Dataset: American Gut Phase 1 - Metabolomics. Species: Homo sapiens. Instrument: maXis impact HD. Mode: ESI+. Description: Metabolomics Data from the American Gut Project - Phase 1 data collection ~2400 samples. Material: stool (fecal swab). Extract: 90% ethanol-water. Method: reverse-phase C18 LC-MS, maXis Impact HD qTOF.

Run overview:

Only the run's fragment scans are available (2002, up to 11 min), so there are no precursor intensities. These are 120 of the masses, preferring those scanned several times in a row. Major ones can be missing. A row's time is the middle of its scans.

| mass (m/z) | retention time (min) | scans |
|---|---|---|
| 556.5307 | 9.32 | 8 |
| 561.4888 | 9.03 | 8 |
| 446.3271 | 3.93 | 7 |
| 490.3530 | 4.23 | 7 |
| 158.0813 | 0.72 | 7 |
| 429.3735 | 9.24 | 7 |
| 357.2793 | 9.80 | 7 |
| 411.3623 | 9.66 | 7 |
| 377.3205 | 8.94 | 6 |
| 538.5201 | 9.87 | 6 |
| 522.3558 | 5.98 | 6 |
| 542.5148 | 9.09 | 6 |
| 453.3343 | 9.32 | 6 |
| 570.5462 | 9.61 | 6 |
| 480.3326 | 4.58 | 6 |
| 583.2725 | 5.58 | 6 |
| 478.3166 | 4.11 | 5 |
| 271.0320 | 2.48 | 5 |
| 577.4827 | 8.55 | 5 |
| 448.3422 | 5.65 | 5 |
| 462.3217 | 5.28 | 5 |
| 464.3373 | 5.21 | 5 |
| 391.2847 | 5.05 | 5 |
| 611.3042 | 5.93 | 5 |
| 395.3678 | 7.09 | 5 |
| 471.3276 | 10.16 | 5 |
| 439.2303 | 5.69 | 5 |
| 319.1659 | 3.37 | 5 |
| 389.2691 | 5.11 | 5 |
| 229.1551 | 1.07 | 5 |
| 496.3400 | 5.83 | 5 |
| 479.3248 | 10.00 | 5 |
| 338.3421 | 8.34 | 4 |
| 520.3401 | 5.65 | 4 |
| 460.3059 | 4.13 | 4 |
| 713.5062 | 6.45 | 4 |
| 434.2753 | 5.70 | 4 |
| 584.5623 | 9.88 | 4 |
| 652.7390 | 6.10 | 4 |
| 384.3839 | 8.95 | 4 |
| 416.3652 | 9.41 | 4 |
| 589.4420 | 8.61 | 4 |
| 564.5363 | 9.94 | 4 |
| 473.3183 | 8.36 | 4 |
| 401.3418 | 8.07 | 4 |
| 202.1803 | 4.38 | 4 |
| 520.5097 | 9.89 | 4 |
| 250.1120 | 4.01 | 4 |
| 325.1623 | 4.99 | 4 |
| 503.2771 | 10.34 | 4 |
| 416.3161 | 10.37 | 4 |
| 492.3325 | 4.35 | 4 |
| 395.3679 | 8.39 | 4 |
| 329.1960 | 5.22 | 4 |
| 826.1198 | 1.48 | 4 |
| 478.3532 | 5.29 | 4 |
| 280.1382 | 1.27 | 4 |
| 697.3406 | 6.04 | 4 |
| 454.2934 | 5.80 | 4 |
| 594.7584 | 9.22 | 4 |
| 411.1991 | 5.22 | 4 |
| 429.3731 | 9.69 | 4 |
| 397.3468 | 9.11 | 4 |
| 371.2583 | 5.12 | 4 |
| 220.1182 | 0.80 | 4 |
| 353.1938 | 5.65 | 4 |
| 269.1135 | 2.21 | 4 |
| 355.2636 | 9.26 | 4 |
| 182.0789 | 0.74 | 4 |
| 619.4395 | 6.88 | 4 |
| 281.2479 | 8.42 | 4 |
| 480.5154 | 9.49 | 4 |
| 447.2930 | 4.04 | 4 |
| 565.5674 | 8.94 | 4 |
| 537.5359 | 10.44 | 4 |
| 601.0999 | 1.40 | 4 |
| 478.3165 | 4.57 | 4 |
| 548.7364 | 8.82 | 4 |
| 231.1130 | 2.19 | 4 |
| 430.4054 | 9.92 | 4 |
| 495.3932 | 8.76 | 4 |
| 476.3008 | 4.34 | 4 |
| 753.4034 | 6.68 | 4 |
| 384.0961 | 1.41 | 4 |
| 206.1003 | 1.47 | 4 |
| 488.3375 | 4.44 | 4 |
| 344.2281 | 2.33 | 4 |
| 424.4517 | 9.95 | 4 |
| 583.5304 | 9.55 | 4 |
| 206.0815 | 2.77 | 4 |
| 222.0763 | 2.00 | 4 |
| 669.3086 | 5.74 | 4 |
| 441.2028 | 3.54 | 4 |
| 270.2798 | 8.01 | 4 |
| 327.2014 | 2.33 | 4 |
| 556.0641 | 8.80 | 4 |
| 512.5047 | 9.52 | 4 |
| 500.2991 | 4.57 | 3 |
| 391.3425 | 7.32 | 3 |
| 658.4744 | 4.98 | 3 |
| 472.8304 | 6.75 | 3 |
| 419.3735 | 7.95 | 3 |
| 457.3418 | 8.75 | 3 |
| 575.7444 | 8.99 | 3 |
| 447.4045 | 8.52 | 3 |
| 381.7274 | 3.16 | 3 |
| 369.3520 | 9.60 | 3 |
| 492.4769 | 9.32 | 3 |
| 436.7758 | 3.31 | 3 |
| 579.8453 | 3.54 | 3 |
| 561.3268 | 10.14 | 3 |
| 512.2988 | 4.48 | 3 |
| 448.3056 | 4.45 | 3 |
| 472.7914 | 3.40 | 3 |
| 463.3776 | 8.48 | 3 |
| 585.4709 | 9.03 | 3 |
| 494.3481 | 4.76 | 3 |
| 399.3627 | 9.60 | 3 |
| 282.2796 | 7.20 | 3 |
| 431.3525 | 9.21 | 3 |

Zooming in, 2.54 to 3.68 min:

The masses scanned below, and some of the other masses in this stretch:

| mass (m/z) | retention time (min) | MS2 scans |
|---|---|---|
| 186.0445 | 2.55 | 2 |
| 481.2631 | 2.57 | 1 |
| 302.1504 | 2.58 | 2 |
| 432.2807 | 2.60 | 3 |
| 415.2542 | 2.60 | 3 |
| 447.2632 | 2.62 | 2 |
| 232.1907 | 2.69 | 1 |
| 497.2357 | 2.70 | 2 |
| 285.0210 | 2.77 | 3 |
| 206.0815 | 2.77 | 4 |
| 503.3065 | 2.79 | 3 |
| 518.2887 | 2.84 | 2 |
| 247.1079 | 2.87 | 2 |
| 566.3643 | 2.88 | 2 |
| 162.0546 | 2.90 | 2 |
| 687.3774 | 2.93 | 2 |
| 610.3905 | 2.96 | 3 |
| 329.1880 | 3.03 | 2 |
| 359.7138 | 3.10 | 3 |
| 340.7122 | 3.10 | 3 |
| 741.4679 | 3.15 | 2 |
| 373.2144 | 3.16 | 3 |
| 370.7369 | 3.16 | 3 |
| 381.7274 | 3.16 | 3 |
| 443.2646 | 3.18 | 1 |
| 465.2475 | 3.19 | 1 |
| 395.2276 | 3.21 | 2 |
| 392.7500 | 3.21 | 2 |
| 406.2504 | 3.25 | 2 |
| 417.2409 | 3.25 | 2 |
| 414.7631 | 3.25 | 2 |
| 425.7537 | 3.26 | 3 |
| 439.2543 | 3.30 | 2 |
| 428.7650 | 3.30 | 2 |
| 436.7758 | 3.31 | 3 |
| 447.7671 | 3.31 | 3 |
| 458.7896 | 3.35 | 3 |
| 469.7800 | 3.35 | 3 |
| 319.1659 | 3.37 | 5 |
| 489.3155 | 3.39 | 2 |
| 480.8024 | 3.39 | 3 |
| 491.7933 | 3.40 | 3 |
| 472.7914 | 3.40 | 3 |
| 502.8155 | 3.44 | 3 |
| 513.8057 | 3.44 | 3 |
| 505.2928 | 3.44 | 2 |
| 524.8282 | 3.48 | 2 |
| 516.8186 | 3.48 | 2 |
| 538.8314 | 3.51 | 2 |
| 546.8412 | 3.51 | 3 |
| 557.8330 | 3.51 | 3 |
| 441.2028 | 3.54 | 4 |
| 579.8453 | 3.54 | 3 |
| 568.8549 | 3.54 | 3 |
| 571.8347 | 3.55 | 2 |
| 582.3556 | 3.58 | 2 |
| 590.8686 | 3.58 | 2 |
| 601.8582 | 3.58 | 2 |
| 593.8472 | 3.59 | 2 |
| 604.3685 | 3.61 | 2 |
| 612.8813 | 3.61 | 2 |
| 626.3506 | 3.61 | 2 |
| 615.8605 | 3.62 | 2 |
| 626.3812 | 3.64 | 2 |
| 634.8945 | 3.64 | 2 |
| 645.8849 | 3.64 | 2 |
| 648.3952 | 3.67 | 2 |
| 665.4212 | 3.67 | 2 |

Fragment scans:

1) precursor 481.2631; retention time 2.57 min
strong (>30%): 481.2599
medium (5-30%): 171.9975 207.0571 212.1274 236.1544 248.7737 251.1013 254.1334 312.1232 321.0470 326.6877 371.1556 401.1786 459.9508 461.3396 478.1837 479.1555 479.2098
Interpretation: Best ion formula, uncertain: C20H42NaO11+. Another ion of the same compound would help confirm this.

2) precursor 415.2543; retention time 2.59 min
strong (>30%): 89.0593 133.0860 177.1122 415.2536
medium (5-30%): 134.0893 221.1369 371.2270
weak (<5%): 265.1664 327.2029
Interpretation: Nonaethylene glycol, C18H38O10, [M+H]+, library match (level 2). SMILES O(CCO)CCOCCOCCOCCOCCOCCOCCOCCO. (Organooxygen compounds).
Peak assignments:
  89.0593: C4H9O2+ from *CCOCCO
  133.0860: C6H13O3+ from *CCOCCOCCO
  177.1122: C8H17O4+ from *CCOCCOCCOCCO
  371.2270: C16H35O9+
  415.2536: C18H39O10+ precursor

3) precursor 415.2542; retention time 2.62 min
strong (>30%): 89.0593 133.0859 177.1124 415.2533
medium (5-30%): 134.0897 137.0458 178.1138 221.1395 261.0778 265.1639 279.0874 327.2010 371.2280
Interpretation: Nonaethylene glycol, C18H38O10, [M+H]+, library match (level 2). SMILES OCCOCCOCCOCCOCCOCCOCCOCCOCCO. Compound class: Organooxygen compounds.
Peak assignments:
  89.0593: C4H9O2+ from *CCOCCO
  133.0859: C6H13O3+ from *CCOCCOCCO
  177.1124: C8H17O4+ from *CCOCCOCCOCCO
  265.1639: C12H25O6+ from *CCOCCOCCOCCOCCOCCO
  327.2010: C14H31O8+ from *OCCOCCOCCOCCOCCOCCOCCO
  371.2280: C16H35O9+
  415.2533: C18H39O10+ precursor

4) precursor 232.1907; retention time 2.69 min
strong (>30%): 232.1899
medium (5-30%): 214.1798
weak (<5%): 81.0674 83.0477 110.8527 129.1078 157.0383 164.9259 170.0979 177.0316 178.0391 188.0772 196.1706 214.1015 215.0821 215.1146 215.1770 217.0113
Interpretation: Best ion formula, uncertain: C12H26NO3+.

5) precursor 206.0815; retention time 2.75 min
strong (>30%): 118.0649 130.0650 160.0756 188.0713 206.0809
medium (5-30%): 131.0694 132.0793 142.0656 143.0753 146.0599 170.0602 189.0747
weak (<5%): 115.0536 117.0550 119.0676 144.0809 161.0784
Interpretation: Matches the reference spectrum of Indolelactic acid. Formula C11H11NO3, ion [M+H]+, structure O=C(O)C(O)Cc1c[nH]c2ccccc12.
Peak assignments:
  115.0536: C9H7+
  118.0649: C8H8N+ from *c1c[nH]c2ccccc12
  130.0650: C9H8N+ indolylmethyl (quinolinium)
  142.0656: C10H8N+
  144.0809: C10H10N+
  146.0599: C9H8NO+
  160.0756: C10H10NO+
  170.0602: C11H8NO+
  188.0713: C11H10NO2+
  206.0809: C11H12NO3+ precursor

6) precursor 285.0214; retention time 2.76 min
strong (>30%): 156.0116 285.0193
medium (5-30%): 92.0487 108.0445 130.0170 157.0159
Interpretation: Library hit: Sulfachloropyridazine; C10H9ClN4O2S; [M+H]+; Nc1ccc(S(=O)(=O)Nc2ccc(Cl)nn2)cc1. Ambiguous: Sulfaclozine (Nc1ccc(S(=O)(=O)Nc2cncc(Cl)n2)cc1) fits too.
Peak assignments:
  92.0487: C6H6N+
  108.0445: C6H6NO+
  130.0170: C4H5ClN3+
  156.0116: C6H6NO2S+
  285.0193: C10H10ClN4O2S+ precursor

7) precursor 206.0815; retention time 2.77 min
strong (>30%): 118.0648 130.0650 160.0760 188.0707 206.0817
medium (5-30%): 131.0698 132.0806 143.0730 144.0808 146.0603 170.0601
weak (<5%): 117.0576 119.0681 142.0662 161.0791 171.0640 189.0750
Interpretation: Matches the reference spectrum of Indolelactic acid. Formula C11H11NO3, ion [M+H]+, structure O=C(O)C(O)Cc1c[nH]c2ccccc12. (Organoheterocyclic compounds > Indoles and derivatives).
Peak assignments:
  118.0648: C8H8N+ from *c1c[nH]c2ccccc12
  130.0650: C9H8N+ indolylmethyl (quinolinium)
  132.0806: C9H10N+ from *Cc1c[nH]c2ccccc12
  143.0730: C10H9N+•
  144.0808: C10H10N+
  146.0603: C9H8NO+
  160.0760: C10H10NO+
  170.0601: C11H8NO+
  188.0707: C11H10NO2+
  206.0817: C11H12NO3+ precursor

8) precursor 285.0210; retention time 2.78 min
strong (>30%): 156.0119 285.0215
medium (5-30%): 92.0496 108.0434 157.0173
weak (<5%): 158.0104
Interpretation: [M+H]+ of Sulfachloropyridazine (C10H9ClN4O2S); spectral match. O=S(=O)(Nc1ccc(Cl)nn1)c1ccc(N)cc1 The isomer Sulfaclozine (Nc1ccc(S(=O)(=O)Nc2cncc(Cl)n2)cc1) fits about as well. Class: Benzenoids / Benzene and substituted derivatives.
Peak assignments:
  92.0496: C6H6N+
  108.0434: C6H6NO+
  156.0119: C6H6NO2S+
  285.0215: C10H10ClN4O2S+ precursor

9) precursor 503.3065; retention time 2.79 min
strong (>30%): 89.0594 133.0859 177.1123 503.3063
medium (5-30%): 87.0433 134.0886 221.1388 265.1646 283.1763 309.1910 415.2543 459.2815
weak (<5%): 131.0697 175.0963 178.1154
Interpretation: C22H46O12, seen as [M+H]+. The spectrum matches undecaethylene glycol, OCCOCCOCCOCCOCCOCCOCCOCCOCCOCCOCCO (MSI level 2). Belongs to Organic oxygen compounds / Organooxygen compounds.
Peak assignments:
  87.0433: C4H7O2+
  89.0594: C4H9O2+ from *CCOCCO
  131.0697: C6H11O3+
  133.0859: C6H13O3+ from *CCOCCOCCO
  175.0963: C8H15O4+
  177.1123: C8H17O4+ from *CCOCCOCCOCCO
  221.1388: C10H21O5+ from *CCOCCOCCOCCOCCO
  265.1646: C12H25O6+ from *CCOCCOCCOCCOCCOCCO
  503.3063: C22H47O12+ precursor

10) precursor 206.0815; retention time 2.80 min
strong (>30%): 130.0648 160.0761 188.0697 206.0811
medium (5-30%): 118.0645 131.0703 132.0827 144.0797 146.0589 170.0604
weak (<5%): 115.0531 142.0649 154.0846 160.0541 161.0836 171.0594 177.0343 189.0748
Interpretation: Level 2: Indolelactic acid | C11H11NO3 | [M+H]+ | O=C(O)C(O)Cc1c[nH]c2ccccc12. Belongs to Indoles and derivatives.
Peak assignments:
  115.0531: C9H7+
  118.0645: C8H8N+ from *c1c[nH]c2ccccc12
  130.0648: C9H8N+ indolylmethyl (quinolinium)
  142.0649: C10H8N+
  144.0797: C10H10N+
  146.0589: C9H8NO+
  160.0761: C10H10NO+
  161.0836: C10H11NO+•
  170.0604: C11H8NO+
  188.0697: C11H10NO2+
  206.0811: C11H12NO3+ precursor

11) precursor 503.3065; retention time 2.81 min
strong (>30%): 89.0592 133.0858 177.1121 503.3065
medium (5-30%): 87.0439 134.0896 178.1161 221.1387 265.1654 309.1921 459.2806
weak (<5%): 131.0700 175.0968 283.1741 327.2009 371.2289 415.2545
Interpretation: Level 2: undecaethylene glycol | C22H46O12 | [M+H]+ | OCCOCCOCCOCCOCCOCCOCCOCCOCCOCCOCCO. Class: Organic oxygen compounds > Organooxygen compounds.
Peak assignments:
  87.0439: C4H7O2+
  89.0592: C4H9O2+ from *CCOCCO
  131.0700: C6H11O3+
  133.0858: C6H13O3+ from *CCOCCOCCO
  175.0968: C8H15O4+
  177.1121: C8H17O4+ from *CCOCCOCCOCCO
  221.1387: C10H21O5+ from *CCOCCOCCOCCOCCO
  283.1741: C12H27O7+ from *OCCOCCOCCOCCOCCOCCO
  327.2009: C14H31O8+ from *OCCOCCOCCOCCOCCOCCOCCO
  459.2806: C20H43O11+
  503.3065: C22H47O12+ precursor

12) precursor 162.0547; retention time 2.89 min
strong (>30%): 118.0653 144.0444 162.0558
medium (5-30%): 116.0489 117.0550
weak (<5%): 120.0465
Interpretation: C9H8NO2+; most likely C9H7NO2 as [M+H]+. No structure assigned. Confidence 0.99.
Peak assignments:
  116.0489: C8H6N+
  118.0653: C8H8N+
  144.0444: C9H6NO+
  162.0558: C9H8NO2+ precursor

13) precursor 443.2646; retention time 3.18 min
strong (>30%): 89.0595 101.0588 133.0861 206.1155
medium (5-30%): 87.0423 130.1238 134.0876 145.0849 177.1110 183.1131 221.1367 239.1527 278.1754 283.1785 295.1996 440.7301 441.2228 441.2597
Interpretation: By mass alone: 133.0861 C6H13O3+, 89.0595 C4H9O2+. Commonly read as 133.0861 (polyethylene glycol unit), 89.0595 (polyethylene glycol unit), though other structures fit.

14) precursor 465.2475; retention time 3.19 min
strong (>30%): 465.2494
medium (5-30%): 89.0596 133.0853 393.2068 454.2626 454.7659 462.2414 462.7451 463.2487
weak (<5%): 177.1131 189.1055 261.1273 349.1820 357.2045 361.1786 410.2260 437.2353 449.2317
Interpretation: By mass alone: 133.0853 C6H13O3+, 89.0596 C4H9O2+. Commonly read as 133.0853 (polyethylene glycol unit), 89.0596 (polyethylene glycol unit), though other structures fit.

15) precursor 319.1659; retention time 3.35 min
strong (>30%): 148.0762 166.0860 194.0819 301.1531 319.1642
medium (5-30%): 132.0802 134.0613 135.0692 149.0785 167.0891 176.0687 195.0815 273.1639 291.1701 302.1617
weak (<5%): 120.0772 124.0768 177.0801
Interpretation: C17H23N2O4+; most likely C17H22N2O4 as [M+H]+. No structure assigned. Confidence 0.95.
Peak assignments:
  132.0802: C9H10N+
  148.0762: C9H10NO+
  166.0860: C9H12NO2+
  194.0819: C10H12NO3+
  291.1701: C16H23N2O3+
  319.1642: C17H23N2O4+ precursor

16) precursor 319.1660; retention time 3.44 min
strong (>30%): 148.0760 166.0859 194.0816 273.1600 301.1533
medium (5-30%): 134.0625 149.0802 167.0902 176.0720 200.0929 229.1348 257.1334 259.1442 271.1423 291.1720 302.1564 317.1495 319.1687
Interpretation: C17H23N2O4+; most likely C17H22N2O4 as [M+H]+. No structure assigned. Confidence 0.93.
Peak assignments:
  148.0760: C9H10NO+
  166.0859: C9H12NO2+
  194.0816: C10H12NO3+
  259.1442: C15H19N2O2+
  273.1600: C16H21N2O2+
  301.1533: C17H21N2O3+

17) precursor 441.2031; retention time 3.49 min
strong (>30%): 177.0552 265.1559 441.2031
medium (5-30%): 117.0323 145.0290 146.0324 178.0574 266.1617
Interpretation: [M+H]+ of C24H28N2O6: Diferuloyl putrescine, COc1cc(C=CC(=O)NCCCCNC(=O)C=Cc2ccc(O)c(OC)c2)ccc1O. Confidence 0.91. Likely class: Cinnamic acids and derivatives.
Chance of each structure for C24H28N2O6 [M+H]+:
  Diferuloyl putrescine, COc1cc(C=CC(=O)NCCCCNC(=O)C=Cc2ccc(O)c(OC)c2)ccc1O 91%
  not listed 9%
Peak assignments:
  145.0290: C9H5O2+
  177.0552: C10H9O3+ feruloyl acylium
  441.2031: C24H29N2O6+ precursor

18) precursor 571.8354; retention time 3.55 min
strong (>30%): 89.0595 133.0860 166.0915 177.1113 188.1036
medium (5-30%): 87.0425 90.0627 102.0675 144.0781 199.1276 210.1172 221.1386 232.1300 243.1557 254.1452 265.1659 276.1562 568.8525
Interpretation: By mass alone: 133.0860 C6H13O3+, 89.0595 C4H9O2+. Commonly read as 133.0860 (polyethylene glycol unit), 89.0595 (polyethylene glycol unit), though other structures fit.

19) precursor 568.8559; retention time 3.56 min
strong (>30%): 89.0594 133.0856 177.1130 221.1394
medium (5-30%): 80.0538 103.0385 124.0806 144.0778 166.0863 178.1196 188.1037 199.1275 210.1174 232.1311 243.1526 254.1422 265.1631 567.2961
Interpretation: By mass alone: 166.0863 C9H12NO2+, 133.0856 C6H13O3+, 103.0385 C4H7O3+, 89.0594 C4H9O2+. Commonly read as 133.0856 (polyethylene glycol unit), 89.0594 (polyethylene glycol unit), though other structures fit.

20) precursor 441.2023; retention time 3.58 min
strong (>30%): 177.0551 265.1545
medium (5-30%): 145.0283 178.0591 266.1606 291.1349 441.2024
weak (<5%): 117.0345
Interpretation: [M+H]+ of Diferuloyl putrescine (C24H28N2O6); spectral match. COc1cc(C=CC(=O)NCCCCNC(=O)C=Cc2ccc(O)c(OC)c2)ccc1O. Belongs to Phenols.
Peak assignments:
  145.0283: C9H5O2+
  177.0551: C10H9O3+ feruloyl acylium
  265.1545: C14H21N2O3+ from *NCCCCNC(=O)C=Cc1ccc(O)c(OC)c1
  441.2024: C24H29N2O6+ precursor

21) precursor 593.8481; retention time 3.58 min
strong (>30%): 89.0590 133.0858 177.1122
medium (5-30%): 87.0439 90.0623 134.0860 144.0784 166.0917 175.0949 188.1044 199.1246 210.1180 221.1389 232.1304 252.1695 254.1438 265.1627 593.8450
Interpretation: By mass alone: 133.0858 C6H13O3+, 87.0439 C4H7O2+. Commonly read as 133.0858 (polyethylene glycol unit), though other structures fit.

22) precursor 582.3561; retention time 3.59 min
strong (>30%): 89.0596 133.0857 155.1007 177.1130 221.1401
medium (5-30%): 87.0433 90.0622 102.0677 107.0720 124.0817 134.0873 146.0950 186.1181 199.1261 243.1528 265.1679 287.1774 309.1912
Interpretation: By mass alone: 133.0857 C6H13O3+, 89.0596 C4H9O2+. Commonly read as 133.0857 (polyethylene glycol unit), 89.0596 (polyethylene glycol unit), though other structures fit.

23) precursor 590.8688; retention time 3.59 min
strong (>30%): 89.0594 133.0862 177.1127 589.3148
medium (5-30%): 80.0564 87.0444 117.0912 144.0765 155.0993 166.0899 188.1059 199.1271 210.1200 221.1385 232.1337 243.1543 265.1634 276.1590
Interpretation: By mass alone: 144.0765 C5H10N3O2+, 133.0862 C6H13O3+, 117.0912 C6H13O2+, 89.0594 C4H9O2+, 87.0444 C4H7O2+. Commonly read as 133.0862 (polyethylene glycol unit), 89.0594 (polyethylene glycol unit), though other structures fit.

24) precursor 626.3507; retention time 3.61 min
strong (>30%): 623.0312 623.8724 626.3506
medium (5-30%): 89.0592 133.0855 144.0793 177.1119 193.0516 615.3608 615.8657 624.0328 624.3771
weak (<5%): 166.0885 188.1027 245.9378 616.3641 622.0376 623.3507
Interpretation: Best ion formula, uncertain: C30H53NNaO11+. Another ion of the same compound would help confirm this.

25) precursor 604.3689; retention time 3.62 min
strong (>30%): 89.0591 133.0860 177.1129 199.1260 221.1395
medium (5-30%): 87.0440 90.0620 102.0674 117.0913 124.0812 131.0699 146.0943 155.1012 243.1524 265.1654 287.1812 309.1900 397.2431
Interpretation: Composition C30H54NO11+; not identified further. This scan alone may not settle the call. Confidence 0.94.
Peak assignments:
  87.0440: C4H7O2+
  89.0591: C4H9O2+
  117.0913: C6H13O2+
  131.0699: C6H11O3+
  133.0860: C6H13O3+
  177.1129: C8H17O4+
  309.1900: C14H29O7+
  397.2431: C18H37O9+

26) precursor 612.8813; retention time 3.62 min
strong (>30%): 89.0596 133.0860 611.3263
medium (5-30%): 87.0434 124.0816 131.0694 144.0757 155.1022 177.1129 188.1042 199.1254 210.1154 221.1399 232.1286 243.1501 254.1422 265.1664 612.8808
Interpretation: By mass alone: 133.0860 C6H13O3+, 89.0596 C4H9O2+, 87.0434 C4H7O2+. Commonly read as 133.0860 (polyethylene glycol unit), 89.0596 (polyethylene glycol unit), though other structures fit.

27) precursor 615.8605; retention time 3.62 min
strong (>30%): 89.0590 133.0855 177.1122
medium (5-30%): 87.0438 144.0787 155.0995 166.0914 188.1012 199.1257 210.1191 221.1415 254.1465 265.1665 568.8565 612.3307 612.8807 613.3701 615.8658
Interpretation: By mass alone: 133.0855 C6H13O3+, 89.0590 C4H9O2+, 87.0438 C4H7O2+. Commonly read as 133.0855 (polyethylene glycol unit), 89.0590 (polyethylene glycol unit), though other structures fit.

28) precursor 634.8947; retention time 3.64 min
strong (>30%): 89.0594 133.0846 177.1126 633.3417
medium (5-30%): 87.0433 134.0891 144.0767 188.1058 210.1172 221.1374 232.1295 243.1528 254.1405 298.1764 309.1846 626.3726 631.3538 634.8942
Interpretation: By mass alone: 144.0767 C5H10N3O2+, 89.0594 C4H9O2+. Commonly read as 89.0594 (polyethylene glycol unit), though other structures fit.

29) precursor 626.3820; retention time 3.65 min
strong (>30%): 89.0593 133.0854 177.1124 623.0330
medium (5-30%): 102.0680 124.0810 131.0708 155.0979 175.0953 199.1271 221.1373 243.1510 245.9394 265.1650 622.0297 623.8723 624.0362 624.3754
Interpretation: By mass alone: 133.0854 C6H13O3+, 89.0593 C4H9O2+. Commonly read as 133.0854 (polyethylene glycol unit), 89.0593 (polyethylene glycol unit), though other structures fit.

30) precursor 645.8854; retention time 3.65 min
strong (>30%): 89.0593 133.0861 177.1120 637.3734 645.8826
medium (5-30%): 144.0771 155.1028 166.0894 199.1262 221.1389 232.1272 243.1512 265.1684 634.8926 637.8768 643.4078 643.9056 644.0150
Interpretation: By mass alone: 133.0861 C6H13O3+, 89.0593 C4H9O2+. Commonly read as 133.0861 (polyethylene glycol unit), 89.0593 (polyethylene glycol unit), though other structures fit.

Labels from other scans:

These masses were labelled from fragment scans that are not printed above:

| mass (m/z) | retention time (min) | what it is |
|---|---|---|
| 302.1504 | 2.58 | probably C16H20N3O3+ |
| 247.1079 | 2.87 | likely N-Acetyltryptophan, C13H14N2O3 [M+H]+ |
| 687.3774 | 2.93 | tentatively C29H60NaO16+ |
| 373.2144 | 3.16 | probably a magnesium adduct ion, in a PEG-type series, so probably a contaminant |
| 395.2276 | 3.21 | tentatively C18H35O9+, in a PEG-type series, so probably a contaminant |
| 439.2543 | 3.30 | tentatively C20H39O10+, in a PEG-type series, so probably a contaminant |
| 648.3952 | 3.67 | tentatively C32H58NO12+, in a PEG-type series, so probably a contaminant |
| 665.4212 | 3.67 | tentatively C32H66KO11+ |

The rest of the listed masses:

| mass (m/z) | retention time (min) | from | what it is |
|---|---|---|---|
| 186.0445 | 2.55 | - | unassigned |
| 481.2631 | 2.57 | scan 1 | tentatively C20H42NaO11+ |
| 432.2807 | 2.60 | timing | probably [M+NH4]+ of the molecule that gives 415.2542 (putatively Nonaethylene glycol), usually a lab contaminant |
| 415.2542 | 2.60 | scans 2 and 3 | putatively Nonaethylene glycol, C18H38O10 [M+H]+, usually a lab contaminant |
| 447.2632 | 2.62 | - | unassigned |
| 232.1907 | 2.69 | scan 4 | tentatively C12H26NO3+ |
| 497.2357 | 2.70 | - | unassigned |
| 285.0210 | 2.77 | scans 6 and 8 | putatively Sulfachloropyridazine or an isomer, C10H9ClN4O2S [M+H]+, often an added standard |
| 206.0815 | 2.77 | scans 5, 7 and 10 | putatively Indolelactic acid, C11H11NO3 [M+H]+ |
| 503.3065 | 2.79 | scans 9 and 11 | putatively undecaethylene glycol, C22H46O12 [M+H]+, usually a lab contaminant |
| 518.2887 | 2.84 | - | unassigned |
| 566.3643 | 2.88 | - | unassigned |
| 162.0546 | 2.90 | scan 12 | probably C9H7NO2 [M+H]+ |
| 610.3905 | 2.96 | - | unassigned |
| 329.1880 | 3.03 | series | probably a PEG-type polymer or detergent, in a series 44.026 Da apart in neutral mass |
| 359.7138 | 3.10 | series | probably a PEG-type polymer or detergent, in a series 44.026 Da apart in neutral mass |
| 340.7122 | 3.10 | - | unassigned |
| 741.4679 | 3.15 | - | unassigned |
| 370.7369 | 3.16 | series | probably a PEG-type polymer or detergent, in a series 44.026 Da apart in neutral mass |
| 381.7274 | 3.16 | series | probably a PEG-type polymer or detergent, in a series 44.026 Da apart in neutral mass |
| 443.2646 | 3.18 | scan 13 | unassigned |
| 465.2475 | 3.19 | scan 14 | unassigned |
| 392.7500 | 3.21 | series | probably a PEG-type polymer or detergent, in a series 44.026 Da apart in neutral mass |
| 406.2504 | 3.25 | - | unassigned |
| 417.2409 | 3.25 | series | probably a PEG-type polymer or detergent, in a series 44.026 Da apart in neutral mass |
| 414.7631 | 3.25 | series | probably a PEG-type polymer or detergent, in a series 44.026 Da apart in neutral mass |
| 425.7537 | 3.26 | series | probably a PEG-type polymer or detergent, in a series 44.026 Da apart in neutral mass |
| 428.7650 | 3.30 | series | probably a PEG-type polymer or detergent, in a series 44.026 Da apart in neutral mass |
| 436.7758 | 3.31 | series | probably a PEG-type polymer or detergent, in a series 44.026 Da apart in neutral mass |
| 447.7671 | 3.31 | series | probably a PEG-type polymer or detergent, in a series 44.026 Da apart in neutral mass |
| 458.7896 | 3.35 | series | probably a PEG-type polymer or detergent, in a series 44.026 Da apart in neutral mass |
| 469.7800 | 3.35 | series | probably a PEG-type polymer or detergent, in a series 44.026 Da apart in neutral mass |
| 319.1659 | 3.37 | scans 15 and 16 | probably C17H22N2O4 [M+H]+ |
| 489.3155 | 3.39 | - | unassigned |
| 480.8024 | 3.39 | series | probably a PEG-type polymer or detergent, in a series 44.026 Da apart in neutral mass |
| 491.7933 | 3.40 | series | probably a PEG-type polymer or detergent, in a series 44.026 Da apart in neutral mass |
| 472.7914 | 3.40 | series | probably a PEG-type polymer or detergent, in a series 44.026 Da apart in neutral mass |
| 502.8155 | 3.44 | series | probably a PEG-type polymer or detergent, in a series 44.026 Da apart in neutral mass |
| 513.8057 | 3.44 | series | probably a PEG-type polymer or detergent, in a series 44.026 Da apart in neutral mass |
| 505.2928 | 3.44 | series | probably a PEG-type polymer or detergent, in a series 44.026 Da apart in neutral mass |
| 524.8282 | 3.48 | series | probably a PEG-type polymer or detergent, in a series 44.026 Da apart in neutral mass |
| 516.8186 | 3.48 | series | probably a PEG-type polymer or detergent, in a series 44.026 Da apart in neutral mass |
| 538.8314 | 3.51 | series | probably a PEG-type polymer or detergent, in a series 44.026 Da apart in neutral mass |
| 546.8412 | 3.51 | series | probably a PEG-type polymer or detergent, in a series 44.026 Da apart in neutral mass |
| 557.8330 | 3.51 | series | probably a PEG-type polymer or detergent, in a series 44.026 Da apart in neutral mass |
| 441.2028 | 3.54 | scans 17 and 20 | Diferuloyl putrescine, C24H28N2O6 [M+H]+ |
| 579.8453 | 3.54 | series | probably a PEG-type polymer or detergent, in a series 44.026 Da apart in neutral mass |
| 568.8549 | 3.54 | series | probably a PEG-type polymer or detergent, in a series 44.026 Da apart in neutral mass |
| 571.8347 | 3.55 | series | probably a PEG-type polymer or detergent, in a series 44.026 Da apart in neutral mass |
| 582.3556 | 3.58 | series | probably a PEG-type polymer or detergent, in a series 44.026 Da apart in neutral mass |
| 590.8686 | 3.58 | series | probably a PEG-type polymer or detergent, in a series 44.026 Da apart in neutral mass |
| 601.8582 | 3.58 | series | probably a PEG-type polymer or detergent, in a series 44.026 Da apart in neutral mass |
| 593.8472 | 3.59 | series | probably a PEG-type polymer or detergent, in a series 44.026 Da apart in neutral mass |
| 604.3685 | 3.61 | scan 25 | probably C30H54NO11+, in a PEG-type series, so probably a contaminant |
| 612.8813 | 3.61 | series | probably a PEG-type polymer or detergent, in a series 44.026 Da apart in neutral mass |
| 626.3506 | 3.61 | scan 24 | tentatively C30H53NNaO11+ |
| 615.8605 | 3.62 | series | probably a PEG-type polymer or detergent, in a series 44.026 Da apart in neutral mass |
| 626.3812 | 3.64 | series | probably a PEG-type polymer or detergent, in a series 44.026 Da apart in neutral mass |
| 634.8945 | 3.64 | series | probably a PEG-type polymer or detergent, in a series 44.026 Da apart in neutral mass |
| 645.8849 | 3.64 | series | probably a PEG-type polymer or detergent, in a series 44.026 Da apart in neutral mass |

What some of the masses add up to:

- At 2.60 min, 2 masses probably come from one molecule, putatively Nonaethylene glycol (C18H38O10), usually a lab contaminant: 415.2542 [M+H]+ and 432.2807 [M+NH4]+.